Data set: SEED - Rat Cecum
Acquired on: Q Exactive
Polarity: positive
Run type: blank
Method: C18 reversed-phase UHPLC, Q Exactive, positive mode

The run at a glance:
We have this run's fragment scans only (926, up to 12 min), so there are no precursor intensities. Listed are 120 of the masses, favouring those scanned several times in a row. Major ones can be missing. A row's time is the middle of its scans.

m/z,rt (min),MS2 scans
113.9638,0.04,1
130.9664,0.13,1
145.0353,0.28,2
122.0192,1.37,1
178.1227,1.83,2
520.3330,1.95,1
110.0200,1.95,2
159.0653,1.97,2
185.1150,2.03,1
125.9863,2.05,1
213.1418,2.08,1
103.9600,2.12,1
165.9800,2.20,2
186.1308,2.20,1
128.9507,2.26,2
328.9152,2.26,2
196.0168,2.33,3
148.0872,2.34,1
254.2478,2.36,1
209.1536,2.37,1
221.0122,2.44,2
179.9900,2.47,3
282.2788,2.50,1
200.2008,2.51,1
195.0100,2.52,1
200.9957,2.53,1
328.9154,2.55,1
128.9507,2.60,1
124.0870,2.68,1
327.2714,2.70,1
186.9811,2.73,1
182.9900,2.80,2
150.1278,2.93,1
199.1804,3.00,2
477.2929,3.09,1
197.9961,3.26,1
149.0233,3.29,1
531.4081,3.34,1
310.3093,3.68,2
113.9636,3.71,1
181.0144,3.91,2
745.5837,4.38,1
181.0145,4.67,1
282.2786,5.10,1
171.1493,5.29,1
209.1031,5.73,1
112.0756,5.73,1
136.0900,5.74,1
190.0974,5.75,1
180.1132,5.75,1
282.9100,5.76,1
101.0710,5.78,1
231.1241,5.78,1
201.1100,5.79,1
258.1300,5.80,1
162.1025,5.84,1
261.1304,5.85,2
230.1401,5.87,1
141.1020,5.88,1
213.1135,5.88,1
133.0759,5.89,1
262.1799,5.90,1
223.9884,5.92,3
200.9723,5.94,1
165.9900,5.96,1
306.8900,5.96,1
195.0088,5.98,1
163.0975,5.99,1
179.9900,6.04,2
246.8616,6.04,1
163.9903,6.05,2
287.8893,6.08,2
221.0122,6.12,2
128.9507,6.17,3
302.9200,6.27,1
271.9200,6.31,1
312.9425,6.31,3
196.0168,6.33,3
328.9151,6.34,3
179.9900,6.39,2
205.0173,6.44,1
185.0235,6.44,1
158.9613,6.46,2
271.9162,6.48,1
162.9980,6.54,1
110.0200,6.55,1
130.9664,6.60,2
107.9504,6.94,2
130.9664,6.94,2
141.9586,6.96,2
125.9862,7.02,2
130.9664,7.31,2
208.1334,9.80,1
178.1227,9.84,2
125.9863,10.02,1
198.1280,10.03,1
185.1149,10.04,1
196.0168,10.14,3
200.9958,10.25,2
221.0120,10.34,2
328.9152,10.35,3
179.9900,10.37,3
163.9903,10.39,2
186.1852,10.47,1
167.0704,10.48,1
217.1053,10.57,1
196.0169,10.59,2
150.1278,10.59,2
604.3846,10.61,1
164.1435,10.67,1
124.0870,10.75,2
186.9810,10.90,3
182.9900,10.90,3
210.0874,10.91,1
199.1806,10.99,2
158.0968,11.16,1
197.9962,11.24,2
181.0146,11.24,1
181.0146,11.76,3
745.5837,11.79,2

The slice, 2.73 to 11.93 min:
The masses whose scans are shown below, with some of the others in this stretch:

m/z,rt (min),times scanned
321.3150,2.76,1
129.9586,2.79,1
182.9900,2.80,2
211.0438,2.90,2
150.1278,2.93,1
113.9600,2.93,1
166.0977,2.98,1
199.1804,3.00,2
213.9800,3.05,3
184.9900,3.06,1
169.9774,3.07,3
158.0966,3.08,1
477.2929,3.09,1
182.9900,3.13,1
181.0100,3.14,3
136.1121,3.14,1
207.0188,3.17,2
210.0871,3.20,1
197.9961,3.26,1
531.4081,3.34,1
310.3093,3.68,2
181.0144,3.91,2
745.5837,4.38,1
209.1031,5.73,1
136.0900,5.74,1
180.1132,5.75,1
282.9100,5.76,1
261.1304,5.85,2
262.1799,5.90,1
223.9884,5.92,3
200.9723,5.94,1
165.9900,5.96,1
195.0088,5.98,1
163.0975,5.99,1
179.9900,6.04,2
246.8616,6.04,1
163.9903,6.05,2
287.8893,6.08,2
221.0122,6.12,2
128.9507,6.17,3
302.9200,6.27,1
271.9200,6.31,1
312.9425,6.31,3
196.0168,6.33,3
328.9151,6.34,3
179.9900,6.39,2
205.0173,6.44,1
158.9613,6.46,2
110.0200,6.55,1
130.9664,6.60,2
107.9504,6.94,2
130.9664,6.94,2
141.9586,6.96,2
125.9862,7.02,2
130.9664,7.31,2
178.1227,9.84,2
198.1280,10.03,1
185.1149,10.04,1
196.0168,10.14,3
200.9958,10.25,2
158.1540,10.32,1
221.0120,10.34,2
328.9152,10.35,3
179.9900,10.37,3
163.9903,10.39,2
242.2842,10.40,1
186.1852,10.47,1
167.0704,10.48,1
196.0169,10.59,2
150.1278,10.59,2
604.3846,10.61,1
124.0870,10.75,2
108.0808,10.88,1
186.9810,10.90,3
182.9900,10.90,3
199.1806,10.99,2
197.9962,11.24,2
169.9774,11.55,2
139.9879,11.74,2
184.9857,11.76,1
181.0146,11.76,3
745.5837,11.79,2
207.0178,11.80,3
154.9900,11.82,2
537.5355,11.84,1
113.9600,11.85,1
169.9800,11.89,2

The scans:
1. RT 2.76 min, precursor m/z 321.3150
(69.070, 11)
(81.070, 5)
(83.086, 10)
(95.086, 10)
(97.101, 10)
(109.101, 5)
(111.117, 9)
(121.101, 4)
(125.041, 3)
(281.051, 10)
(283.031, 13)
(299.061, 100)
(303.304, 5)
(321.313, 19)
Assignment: Reads as siloxane background ion. Estimated probability 0.95.

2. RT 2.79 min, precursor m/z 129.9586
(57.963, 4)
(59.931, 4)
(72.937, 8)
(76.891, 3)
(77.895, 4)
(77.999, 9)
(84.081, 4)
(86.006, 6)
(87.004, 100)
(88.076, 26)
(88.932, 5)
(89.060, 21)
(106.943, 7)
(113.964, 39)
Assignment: No confident match or formula.

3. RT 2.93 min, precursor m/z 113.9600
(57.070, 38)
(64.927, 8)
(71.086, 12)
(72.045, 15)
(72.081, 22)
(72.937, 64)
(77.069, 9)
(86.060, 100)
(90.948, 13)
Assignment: Reads as inorganic or metal-containing ion. This scan alone may not settle the call. Estimated probability 0.78.

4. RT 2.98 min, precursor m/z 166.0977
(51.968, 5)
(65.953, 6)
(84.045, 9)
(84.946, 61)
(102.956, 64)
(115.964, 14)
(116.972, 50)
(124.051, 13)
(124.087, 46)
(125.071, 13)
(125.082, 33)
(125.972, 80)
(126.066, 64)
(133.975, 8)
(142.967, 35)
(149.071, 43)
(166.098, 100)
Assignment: Best ion formula, uncertain: C8H12N3O+. This scan alone may not settle the call.

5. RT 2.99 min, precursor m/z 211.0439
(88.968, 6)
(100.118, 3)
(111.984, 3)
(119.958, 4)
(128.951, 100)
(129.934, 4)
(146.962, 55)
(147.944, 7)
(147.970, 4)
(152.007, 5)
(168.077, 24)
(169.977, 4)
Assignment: Reads as inorganic or metal-containing ion. Estimated probability 0.80.

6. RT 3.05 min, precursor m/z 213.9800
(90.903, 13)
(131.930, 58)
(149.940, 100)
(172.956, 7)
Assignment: Reads as inorganic or metal-containing ion. Estimated probability 0.80.

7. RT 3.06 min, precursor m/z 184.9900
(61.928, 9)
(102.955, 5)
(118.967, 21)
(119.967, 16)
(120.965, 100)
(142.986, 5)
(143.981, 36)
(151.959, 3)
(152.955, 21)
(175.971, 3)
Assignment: Reads as inorganic or metal-containing ion. Estimated probability 0.80.

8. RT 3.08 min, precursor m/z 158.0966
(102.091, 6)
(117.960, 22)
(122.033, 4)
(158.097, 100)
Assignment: Reads as inorganic or metal-containing ion. This scan alone may not settle the call. Estimated probability 0.78.

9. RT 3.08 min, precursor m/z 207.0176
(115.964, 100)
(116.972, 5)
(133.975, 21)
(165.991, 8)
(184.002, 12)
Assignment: Reads as inorganic or metal-containing ion. Estimated probability 0.80.

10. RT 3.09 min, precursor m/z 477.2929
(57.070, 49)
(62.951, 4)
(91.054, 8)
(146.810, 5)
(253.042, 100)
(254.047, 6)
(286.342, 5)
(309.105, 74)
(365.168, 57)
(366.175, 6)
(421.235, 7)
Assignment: Best ion formula, uncertain: C28H43FO3P+. Estimated probability 0.62.
Ranked candidates for C28H42FO3P [M+H]+: CC(C)(C)c1ccc(OP(=O)(F)Oc2ccc(C(C)(C)C)cc2C(C)(C)C)c(C(C)(C)C)c1 32%; other 68%
Peak formulas, by exact mass: 365.168 C20H27FO3P+; 309.105 C16H19FO3P+; 91.054 C7H7+; 57.070 C4H9+

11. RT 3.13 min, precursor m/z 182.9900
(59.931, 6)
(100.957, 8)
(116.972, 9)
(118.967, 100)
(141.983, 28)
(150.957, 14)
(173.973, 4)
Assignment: Reads as inorganic or metal-containing ion. Estimated probability 0.80.

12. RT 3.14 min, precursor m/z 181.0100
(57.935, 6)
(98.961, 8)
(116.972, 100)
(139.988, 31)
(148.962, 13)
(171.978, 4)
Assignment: Reads as inorganic or metal-containing ion. Estimated probability 0.80.

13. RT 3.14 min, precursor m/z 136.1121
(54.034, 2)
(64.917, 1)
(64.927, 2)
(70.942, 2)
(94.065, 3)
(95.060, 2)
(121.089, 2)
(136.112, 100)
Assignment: Ion formula C9H14N+; adduct and structure open.

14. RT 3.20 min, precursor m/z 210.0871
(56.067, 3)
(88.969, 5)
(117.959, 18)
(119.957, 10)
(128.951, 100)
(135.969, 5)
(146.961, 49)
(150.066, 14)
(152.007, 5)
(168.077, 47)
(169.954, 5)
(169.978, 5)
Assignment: Likely formula C9H11N3O3 ([M+H]+, ion C9H12N3O3+). Some main peaks are unassigned, so the spectrum may be mixed.

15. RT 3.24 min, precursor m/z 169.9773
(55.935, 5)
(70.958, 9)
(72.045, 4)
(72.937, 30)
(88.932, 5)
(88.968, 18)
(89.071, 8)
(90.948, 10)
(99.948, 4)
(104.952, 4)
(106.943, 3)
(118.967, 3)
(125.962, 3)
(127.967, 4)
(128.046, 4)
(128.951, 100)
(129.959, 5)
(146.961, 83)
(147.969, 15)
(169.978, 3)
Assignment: Reads as inorganic or metal-containing ion. Estimated probability 0.80.

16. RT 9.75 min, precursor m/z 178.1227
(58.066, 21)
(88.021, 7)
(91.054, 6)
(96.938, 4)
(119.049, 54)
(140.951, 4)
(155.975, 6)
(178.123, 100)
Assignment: Ion formula C11H16NO+; adduct and structure open. Estimated probability 1.00.
Ranked candidates for C11H16NO [M]+: (3-formylphenyl)methyl-trimethylazanium, C[N+](C)(C)Cc1cccc(C=O)c1 17%; (2-formylphenyl)methyl-trimethylazanium, C[N+](C)(C)Cc1ccccc1C=O 17%; trimethyl(phenacyl)azanium, C[N+](C)(C)CC(=O)c1ccccc1 16%; (4-formylphenyl)methyl-trimethylazanium, C[N+](C)(C)Cc1ccc(C=O)cc1 4%; other 46%
Peak formulas, by exact mass: 178.123 precursor; 119.049 C8H7O+ (C3H9N lost); 91.054 C7H7+ (C4H9NO lost); 58.066 C3H8N+

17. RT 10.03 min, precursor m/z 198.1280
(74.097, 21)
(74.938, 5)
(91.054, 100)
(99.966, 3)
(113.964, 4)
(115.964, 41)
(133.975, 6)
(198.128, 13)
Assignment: Ion formula C14H16N+; adduct and structure open. Estimated probability 0.97. Class: Benzene and substituted derivatives.
Peak formulas, by exact mass: 198.128 precursor; 91.054 C7H7+

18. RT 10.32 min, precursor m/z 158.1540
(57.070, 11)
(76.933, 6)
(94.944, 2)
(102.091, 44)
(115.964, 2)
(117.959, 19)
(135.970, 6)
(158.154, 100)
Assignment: Likely formula C9H19NO ([M+H]+, ion C9H20NO+). Estimated probability 0.92.
Peak formulas, by exact mass: 158.154 precursor; 102.091 C5H12NO+ (C4H8 lost); 57.070 C4H9+

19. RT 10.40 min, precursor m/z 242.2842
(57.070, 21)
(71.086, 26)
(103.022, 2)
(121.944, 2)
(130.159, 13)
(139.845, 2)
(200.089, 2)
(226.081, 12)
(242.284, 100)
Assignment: Ion formula C16H36N+; adduct and structure open. Estimated probability 1.00. Class: Organonitrogen compounds.
Peak formulas, by exact mass: 242.284 precursor; 130.159 C8H20N+; 71.086 C5H11+; 57.070 C4H9+

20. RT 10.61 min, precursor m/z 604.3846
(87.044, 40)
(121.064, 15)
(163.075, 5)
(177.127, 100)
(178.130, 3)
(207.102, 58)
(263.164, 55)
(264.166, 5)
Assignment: Cc1cc(CCC(=O)OCCOCCOCCOC(=O)CCc2cc(C)c(O)c(C(C)(C)C)c2)cc(C(C)(C)C)c1O or a close isomer (C34H50O8, [M+NH4]+). Estimated probability 0.94. Class: Benzene and substituted derivatives.
Ranked candidates for C34H50O8 [M+NH4]+: Cc1cc(CCC(=O)OCCOCCOCCOC(=O)CCc2cc(C)c(O)c(C(C)(C)C)c2)cc(C(C)(C)C)c1O 43%; other 57%
Peak formulas, by exact mass: 263.164 C16H23O3+; 207.102 C12H15O3+; 177.127 C12H17O+; 163.075 C10H11O2+; 121.064 C8H9O+; 87.044 C4H7O2+

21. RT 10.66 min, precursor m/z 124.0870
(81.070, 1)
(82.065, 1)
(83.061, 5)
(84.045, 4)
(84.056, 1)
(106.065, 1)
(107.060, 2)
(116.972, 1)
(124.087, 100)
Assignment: Ion formula C6H10N3+; adduct and structure open. Estimated probability 1.00. Class: Diazines.
Peak formulas, by exact mass: 124.087 precursor; 107.060 C6H7N2+ (NH3 lost); 84.056 C3H6N3+ (C3H4 lost); 83.061 C4H7N2+ (C2H3N lost); 82.065 C5H8N+ (CH2N2 lost)

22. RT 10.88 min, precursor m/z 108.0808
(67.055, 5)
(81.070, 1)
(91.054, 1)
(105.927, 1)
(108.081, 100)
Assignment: Ion formula C7H10N+; adduct and structure open. Estimated probability 1.00.
Peak formulas, by exact mass: 108.081 precursor; 91.054 C7H7+ (NH3 lost); 81.070 C6H9+ (HCN lost); 67.055 C5H7+ (C2H3N lost)

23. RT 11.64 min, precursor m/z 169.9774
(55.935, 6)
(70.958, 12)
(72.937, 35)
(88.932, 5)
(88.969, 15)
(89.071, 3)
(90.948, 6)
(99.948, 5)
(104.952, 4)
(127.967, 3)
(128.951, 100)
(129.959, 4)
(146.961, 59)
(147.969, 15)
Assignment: Reads as inorganic or metal-containing ion. Estimated probability 0.80.

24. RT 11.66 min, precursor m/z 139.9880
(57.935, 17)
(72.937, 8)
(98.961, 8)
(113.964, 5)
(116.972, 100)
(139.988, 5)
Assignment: Reads as inorganic or metal-containing ion. Estimated probability 0.80.

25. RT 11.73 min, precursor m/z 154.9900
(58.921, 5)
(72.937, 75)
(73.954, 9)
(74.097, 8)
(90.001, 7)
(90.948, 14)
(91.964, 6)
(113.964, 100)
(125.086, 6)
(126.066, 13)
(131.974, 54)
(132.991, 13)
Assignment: Reads as inorganic or metal-containing ion. Estimated probability 0.80.

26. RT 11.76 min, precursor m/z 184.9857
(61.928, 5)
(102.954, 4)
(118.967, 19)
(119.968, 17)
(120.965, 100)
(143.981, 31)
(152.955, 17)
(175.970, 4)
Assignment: Reads as inorganic or metal-containing ion. Estimated probability 0.80.

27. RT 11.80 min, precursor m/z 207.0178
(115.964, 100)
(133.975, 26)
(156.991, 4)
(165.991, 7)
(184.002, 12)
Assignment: Reads as inorganic or metal-containing ion. Estimated probability 0.80.

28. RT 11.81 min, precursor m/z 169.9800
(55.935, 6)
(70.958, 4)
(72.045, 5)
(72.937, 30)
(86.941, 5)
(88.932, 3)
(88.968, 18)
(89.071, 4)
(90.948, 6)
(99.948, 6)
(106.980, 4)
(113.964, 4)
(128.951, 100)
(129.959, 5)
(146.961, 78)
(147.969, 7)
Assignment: Reads as inorganic or metal-containing ion. Estimated probability 0.80.

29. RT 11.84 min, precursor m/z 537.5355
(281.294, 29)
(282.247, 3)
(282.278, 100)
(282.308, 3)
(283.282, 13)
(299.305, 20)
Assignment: Tentatively N-[2-(hexadecanoylamino)ethyl]hexadecanamide, CCCCCCCCCCCCCCCC(=O)NCCNC(=O)CCCCCCCCCCCCCCC or a related isomer (C34H68N2O2, [M+H]+). Estimated probability 0.51.
Ranked candidates for C34H68N2O2 [M+H]+: N-[2-(hexadecanoylamino)ethyl]hexadecanamide, CCCCCCCCCCCCCCCC(=O)NCCNC(=O)CCCCCCCCCCCCCCC 40%; other 60%
Peak formulas, by exact mass: 299.305 C18H39N2O+; 282.278 C18H36NO+

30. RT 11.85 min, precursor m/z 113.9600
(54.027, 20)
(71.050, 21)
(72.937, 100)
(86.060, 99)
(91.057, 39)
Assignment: Reads as inorganic or metal-containing ion. This scan alone may not settle the call. Estimated probability 0.78.

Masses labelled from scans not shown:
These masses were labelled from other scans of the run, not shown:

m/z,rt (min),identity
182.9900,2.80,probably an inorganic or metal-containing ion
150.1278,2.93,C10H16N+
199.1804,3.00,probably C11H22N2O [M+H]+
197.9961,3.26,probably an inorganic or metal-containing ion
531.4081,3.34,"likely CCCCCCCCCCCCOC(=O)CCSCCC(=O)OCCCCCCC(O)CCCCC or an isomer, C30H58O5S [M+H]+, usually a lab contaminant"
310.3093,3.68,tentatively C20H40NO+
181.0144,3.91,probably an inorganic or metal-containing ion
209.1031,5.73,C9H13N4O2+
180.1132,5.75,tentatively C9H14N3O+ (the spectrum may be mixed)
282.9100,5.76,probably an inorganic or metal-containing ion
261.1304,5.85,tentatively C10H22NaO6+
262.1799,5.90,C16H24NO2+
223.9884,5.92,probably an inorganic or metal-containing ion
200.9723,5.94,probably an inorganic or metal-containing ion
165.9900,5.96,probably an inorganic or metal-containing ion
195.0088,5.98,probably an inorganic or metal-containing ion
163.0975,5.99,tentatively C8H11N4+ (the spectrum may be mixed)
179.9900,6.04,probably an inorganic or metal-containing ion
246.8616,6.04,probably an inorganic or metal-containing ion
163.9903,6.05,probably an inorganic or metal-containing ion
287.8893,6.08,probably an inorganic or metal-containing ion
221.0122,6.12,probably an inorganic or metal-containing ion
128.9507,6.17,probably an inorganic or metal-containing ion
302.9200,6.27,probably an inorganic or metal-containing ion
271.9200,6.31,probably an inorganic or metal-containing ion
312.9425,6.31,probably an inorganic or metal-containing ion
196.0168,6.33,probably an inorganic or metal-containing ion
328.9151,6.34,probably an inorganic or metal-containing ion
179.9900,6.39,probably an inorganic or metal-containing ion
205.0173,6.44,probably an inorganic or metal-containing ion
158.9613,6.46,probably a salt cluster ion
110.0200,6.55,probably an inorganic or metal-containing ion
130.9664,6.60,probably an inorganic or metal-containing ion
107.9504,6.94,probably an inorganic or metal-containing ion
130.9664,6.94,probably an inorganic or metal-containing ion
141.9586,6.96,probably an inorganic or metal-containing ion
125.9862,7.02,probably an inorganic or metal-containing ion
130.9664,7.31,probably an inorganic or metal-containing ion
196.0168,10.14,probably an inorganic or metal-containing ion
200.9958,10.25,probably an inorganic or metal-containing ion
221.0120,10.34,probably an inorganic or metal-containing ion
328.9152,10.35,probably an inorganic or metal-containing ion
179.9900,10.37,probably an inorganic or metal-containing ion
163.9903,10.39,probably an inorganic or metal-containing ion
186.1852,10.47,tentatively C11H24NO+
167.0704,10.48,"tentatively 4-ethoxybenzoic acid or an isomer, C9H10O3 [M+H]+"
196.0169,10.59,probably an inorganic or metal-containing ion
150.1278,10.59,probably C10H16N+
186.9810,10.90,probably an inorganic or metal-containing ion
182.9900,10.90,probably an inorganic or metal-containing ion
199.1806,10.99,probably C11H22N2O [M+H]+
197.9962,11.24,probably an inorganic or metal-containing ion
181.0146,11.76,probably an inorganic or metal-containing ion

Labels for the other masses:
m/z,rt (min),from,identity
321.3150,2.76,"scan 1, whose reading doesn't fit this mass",unassigned
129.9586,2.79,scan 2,unassigned
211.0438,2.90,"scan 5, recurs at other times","probably an inorganic or metal-containing ion (perhaps background, or a peak's tail)"
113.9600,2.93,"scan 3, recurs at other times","probably an inorganic or metal-containing ion (perhaps background, or a peak's tail)"
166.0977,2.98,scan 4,tentatively C8H12N3O+
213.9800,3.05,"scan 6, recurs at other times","probably an inorganic or metal-containing ion (perhaps background, or a peak's tail)"
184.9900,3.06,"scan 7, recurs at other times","probably an inorganic or metal-containing ion (perhaps background, or a peak's tail)"
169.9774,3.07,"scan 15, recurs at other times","probably an inorganic or metal-containing ion (perhaps background, or a peak's tail)"
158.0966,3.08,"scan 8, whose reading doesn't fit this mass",unassigned
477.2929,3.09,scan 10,tentatively C28H43FO3P+
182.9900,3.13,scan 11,probably an inorganic or metal-containing ion
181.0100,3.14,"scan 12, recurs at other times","probably an inorganic or metal-containing ion (perhaps background, or a peak's tail)"
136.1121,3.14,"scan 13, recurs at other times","probably C9H14N+ (perhaps background, or a peak's tail)"
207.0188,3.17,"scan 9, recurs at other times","probably an inorganic or metal-containing ion (perhaps background, or a peak's tail)"
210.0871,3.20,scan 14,probably C9H11N3O3 [M+H]+ (the spectrum may be mixed)
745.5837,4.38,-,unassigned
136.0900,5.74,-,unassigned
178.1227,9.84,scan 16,C11H16NO+
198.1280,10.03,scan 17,C14H16N+
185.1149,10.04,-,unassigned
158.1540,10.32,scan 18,probably C9H19NO [M+H]+
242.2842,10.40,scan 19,C16H36N+
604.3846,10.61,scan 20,"Cc1cc(CCC(=O)OCCOCCOCCOC(=O)CCc2cc(C)c(O)c(C(C)(C)C)c2)cc(C(C)(C)C)c1O or an isomer, C34H50O8 [M+NH4]+, usually a lab contaminant"
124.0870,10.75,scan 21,C6H10N3+
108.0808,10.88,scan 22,C7H10N+
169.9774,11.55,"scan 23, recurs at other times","probably an inorganic or metal-containing ion (perhaps background, or a peak's tail)"
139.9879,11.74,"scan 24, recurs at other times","probably an inorganic or metal-containing ion (perhaps background, or a peak's tail)"
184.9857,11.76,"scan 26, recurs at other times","probably an inorganic or metal-containing ion (perhaps background, or a peak's tail)"
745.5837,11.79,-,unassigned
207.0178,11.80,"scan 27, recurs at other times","probably an inorganic or metal-containing ion (perhaps background, or a peak's tail)"
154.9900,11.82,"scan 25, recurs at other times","probably an inorganic or metal-containing ion (perhaps background, or a peak's tail)"
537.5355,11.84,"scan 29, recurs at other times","tentatively N-[2-(hexadecanoylamino)ethyl]hexadecanamide or an isomer, C34H68N2O2 [M+H]+, usually a lab contaminant (perhaps background, or a peak's tail)"
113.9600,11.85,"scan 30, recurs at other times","probably an inorganic or metal-containing ion (perhaps background, or a peak's tail)"
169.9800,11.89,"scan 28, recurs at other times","probably an inorganic or metal-containing ion (perhaps background, or a peak's tail)"